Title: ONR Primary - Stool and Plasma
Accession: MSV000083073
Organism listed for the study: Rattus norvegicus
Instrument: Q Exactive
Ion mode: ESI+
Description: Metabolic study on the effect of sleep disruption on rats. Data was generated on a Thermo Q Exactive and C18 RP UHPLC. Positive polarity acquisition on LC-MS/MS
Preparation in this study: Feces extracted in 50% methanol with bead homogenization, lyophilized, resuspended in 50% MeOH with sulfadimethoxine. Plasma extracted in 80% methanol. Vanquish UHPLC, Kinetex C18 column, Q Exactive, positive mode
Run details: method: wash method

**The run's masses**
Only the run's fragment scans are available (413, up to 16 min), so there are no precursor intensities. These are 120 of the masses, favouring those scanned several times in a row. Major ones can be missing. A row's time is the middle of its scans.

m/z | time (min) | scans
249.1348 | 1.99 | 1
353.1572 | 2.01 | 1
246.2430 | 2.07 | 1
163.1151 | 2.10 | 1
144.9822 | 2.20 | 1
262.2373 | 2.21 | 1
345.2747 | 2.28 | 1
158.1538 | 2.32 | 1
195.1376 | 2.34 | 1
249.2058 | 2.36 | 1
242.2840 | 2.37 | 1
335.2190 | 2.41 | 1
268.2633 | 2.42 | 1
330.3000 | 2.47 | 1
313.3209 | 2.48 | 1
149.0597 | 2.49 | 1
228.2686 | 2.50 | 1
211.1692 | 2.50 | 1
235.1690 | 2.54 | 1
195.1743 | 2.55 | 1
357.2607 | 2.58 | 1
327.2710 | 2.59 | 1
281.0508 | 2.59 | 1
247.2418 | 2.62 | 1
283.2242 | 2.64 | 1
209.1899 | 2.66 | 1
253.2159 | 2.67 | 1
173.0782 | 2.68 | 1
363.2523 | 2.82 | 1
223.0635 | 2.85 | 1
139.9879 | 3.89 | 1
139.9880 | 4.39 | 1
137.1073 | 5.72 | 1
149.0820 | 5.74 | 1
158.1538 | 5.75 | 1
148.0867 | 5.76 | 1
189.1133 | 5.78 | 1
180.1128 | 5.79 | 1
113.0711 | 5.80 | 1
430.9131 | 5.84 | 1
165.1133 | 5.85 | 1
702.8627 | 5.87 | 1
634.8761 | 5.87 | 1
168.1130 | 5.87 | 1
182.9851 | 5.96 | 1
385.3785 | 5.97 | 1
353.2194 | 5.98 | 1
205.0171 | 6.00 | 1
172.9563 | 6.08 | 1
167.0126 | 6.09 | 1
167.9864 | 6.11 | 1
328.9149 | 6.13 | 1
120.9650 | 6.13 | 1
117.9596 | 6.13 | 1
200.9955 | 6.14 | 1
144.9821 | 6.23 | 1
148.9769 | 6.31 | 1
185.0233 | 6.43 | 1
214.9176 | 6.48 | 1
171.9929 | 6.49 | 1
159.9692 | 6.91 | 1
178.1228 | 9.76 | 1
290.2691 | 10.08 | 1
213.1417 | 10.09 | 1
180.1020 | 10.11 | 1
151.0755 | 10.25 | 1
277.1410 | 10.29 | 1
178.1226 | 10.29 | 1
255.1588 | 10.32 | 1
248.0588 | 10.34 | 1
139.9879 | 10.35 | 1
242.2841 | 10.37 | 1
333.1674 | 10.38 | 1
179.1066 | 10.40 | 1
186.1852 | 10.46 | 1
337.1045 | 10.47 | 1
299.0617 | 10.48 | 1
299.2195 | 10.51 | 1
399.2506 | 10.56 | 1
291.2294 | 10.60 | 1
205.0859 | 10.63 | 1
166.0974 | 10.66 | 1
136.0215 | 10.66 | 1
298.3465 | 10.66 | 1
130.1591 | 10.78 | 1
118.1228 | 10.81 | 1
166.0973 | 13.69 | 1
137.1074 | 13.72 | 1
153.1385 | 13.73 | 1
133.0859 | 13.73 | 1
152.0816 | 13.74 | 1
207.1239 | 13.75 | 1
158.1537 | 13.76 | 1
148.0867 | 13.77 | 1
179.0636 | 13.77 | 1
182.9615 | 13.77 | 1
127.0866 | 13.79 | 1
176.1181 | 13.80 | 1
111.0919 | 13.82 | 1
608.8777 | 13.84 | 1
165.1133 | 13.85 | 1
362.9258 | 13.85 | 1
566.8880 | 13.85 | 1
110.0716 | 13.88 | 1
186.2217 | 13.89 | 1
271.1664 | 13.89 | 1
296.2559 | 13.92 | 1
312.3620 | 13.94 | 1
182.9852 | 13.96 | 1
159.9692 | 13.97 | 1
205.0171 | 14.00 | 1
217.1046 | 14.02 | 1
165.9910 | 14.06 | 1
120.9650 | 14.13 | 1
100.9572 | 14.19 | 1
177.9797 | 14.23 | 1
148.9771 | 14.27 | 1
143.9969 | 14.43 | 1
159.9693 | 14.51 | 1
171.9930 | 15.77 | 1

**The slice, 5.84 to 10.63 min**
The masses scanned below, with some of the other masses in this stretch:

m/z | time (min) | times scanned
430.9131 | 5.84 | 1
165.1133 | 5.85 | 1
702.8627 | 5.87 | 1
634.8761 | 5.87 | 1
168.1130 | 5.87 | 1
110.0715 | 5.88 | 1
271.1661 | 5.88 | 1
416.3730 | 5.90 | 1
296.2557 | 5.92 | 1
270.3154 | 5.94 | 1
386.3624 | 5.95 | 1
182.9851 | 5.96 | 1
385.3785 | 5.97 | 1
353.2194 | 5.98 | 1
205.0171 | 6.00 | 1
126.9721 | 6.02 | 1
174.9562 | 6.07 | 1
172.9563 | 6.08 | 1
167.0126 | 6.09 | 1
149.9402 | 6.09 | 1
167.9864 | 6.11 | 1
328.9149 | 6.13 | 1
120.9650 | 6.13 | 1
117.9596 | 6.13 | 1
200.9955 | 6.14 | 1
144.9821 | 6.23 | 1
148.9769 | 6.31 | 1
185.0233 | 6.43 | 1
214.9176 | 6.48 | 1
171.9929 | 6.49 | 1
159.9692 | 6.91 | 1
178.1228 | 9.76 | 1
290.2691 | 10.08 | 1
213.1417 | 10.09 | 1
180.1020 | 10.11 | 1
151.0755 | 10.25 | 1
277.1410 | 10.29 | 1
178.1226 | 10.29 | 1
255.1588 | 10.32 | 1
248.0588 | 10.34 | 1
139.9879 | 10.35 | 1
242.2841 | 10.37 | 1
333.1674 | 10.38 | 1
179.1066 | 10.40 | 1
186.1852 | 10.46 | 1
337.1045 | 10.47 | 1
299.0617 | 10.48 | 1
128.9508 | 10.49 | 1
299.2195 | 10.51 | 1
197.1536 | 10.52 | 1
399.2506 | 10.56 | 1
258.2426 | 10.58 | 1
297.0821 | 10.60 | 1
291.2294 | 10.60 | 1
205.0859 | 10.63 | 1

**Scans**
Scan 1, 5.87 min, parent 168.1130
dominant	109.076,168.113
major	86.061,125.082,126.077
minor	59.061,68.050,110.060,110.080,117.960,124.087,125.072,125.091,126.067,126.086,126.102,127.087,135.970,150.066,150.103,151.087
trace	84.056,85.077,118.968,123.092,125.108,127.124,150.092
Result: C8H14N3O+; most likely C8H13N3O as [M+H]+. No structure assigned. (p = 0.85)

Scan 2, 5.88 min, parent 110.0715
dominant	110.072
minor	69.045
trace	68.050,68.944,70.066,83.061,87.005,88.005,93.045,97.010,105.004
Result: The ion is C5H8N3+. (p = 1.00)

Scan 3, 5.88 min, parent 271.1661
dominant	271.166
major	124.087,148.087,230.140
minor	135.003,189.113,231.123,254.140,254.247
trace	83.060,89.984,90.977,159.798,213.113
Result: The ion is C14H19N6+. This ion alone may not settle the call. (p = 0.95)

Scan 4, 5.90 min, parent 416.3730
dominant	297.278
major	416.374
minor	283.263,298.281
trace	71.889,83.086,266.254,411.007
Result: The ion is C24H50NO4+. (p = 0.98)

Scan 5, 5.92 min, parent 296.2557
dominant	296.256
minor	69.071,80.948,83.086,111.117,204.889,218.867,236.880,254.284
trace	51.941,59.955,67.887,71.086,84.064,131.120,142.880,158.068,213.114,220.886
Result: Best ion formula, uncertain: C16H35NNaO2+. This ion alone may not settle the call.

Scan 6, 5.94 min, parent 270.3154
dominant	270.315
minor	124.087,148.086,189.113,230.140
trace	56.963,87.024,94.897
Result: Best ion formula, uncertain: C18H40N+.

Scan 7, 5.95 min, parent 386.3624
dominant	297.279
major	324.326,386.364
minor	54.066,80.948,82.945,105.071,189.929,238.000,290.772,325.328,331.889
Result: The ion is C23H48NO3+. (p = 0.91)

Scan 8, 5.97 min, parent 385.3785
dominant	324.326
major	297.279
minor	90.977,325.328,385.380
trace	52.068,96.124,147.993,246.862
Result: C23H49N2O2+; most likely C23H48N2O2 as [M+H]+. No structure assigned. (p = 0.71).
Ranked candidates for C23H48N2O2 [M+H]+:
N,N-dimethyl-3-(octadecanoylamino)propan-1-amine oxide, CCCCCCCCCCCCCCCCCC(=O)NCCC[N+](C)(C)[O-], p=49%
not listed, p=51%

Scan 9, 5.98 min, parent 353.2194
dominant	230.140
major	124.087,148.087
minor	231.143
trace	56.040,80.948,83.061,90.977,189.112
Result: Small ions: 148.087 C8H10N3+, 124.087 C6H10N3+. Formula: undetermined. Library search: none.

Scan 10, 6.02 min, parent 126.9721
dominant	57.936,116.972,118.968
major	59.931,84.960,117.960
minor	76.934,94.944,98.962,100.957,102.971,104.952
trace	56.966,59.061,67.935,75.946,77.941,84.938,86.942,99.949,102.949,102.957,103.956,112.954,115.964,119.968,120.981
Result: Reads as inorganic or metal-containing ion. (p = 0.80)

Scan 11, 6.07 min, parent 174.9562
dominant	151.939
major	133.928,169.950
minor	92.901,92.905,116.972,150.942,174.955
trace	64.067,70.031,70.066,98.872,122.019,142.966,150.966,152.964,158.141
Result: Reads as inorganic or metal-containing ion. (p = 0.80)

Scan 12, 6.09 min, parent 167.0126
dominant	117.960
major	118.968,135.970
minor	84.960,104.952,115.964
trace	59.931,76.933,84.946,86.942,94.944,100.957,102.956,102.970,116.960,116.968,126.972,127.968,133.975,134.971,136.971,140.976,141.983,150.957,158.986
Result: Reads as inorganic or metal-containing ion. (p = 0.80)

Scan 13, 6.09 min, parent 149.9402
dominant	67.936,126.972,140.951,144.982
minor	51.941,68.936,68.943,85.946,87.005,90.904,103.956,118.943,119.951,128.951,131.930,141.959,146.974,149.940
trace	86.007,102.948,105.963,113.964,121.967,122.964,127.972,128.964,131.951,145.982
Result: Reads as inorganic or metal-containing ion. (p = 0.80)

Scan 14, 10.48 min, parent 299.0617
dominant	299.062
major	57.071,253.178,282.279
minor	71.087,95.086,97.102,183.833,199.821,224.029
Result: Losses from the precursor: C2H5NO2 to 224.029. Small ions: 97.102 C7H13+, 95.086 C7H11+, 57.071 C4H9+. Formula: undetermined. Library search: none.

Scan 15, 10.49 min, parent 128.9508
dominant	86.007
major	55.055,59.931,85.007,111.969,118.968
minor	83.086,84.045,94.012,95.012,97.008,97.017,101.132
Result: Formula: undetermined. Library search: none.

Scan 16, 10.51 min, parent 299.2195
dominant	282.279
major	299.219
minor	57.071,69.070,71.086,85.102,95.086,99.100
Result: Small ions: 95.086 C7H11+, 85.102 C6H13+, 71.086 C5H11+, 69.070 C5H9+. Formula: undetermined. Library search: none.

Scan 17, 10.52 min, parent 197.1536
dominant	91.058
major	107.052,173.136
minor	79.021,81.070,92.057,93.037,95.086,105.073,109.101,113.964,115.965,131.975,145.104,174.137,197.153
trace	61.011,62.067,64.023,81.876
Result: Best ion formula, uncertain: C12H21O2+. Some main peaks are unassigned, so the spectrum may be mixed.

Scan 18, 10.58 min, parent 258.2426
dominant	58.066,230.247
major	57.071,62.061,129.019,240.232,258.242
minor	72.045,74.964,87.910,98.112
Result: Losses from the precursor: H2O to 240.232, CO to 230.247. C15H32NO2+; most likely C15H31NO2 as [M+H]+. No structure assigned. (p = 0.86).
Ranked candidates for C15H31NO2 [M+H]+:
CCCCCCCCCCCCN(C=O)CCO (in silico), p=20%
not listed, p=80%

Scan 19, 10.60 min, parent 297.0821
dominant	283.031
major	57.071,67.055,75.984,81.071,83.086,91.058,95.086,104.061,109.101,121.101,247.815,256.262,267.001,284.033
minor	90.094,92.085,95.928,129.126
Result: Reads as metal adduct ion. A better scan would help confirm this. (p = 0.75)

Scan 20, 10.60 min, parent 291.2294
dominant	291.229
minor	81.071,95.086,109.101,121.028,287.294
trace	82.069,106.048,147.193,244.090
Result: Tentatively the lipid FA 17:1 (C17H32O2, [M+Na]+).

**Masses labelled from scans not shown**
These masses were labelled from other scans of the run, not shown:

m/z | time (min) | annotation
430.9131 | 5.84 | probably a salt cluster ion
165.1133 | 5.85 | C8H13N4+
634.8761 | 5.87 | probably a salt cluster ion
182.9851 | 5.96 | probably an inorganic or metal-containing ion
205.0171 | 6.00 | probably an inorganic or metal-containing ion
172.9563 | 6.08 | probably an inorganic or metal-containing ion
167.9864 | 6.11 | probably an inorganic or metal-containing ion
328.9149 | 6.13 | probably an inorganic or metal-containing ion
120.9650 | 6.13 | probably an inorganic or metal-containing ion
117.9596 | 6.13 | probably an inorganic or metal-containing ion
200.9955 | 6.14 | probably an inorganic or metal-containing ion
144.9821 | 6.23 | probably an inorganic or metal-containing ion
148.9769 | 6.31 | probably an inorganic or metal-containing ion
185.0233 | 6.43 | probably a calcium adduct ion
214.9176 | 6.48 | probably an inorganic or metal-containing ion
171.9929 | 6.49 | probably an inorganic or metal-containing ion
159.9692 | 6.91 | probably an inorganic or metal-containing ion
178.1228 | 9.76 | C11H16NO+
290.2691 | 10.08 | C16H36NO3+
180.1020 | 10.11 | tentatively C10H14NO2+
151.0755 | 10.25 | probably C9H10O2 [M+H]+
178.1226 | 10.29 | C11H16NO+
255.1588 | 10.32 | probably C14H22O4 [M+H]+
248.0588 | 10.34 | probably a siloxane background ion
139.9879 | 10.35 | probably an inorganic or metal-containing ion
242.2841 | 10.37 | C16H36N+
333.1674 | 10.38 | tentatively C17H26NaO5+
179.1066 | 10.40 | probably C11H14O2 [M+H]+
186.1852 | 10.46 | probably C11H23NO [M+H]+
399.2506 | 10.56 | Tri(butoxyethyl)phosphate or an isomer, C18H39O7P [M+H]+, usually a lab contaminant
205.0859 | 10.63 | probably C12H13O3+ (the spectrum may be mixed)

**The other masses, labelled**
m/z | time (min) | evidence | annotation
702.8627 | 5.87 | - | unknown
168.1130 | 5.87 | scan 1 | probably C8H13N3O [M+H]+
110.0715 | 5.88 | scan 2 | C5H8N3+
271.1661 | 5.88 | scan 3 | probably C14H19N6+
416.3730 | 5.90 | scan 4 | C24H50NO4+
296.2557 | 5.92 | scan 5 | tentatively C16H35NNaO2+
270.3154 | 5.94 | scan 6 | tentatively C18H40N+
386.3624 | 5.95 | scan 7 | C23H48NO3+
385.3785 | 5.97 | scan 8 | probably C23H48N2O2 [M+H]+
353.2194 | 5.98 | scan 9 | unknown
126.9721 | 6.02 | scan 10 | probably an inorganic or metal-containing ion
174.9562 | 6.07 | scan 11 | probably an inorganic or metal-containing ion
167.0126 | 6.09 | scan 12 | probably an inorganic or metal-containing ion
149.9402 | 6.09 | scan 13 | probably an inorganic or metal-containing ion
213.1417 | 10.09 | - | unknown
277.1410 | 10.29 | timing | probably [M+Na]+ of the molecule that gives 255.1588 (C14H22O4)
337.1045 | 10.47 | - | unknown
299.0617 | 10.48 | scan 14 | unknown
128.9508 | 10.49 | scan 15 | unknown
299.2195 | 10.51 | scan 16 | unknown
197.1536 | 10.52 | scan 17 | tentatively C12H21O2+ (the spectrum may be mixed)
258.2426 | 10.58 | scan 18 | probably C15H31NO2 [M+H]+
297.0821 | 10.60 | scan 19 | probably a metal adduct ion
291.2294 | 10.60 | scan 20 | tentatively FA 17:1, C17H32O2 [M+Na]+

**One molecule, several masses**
- At 10.32 min, 2 masses probably come from one molecule, C14H22O4: 255.1588 [M+H]+ and 277.1410 [M+Na]+.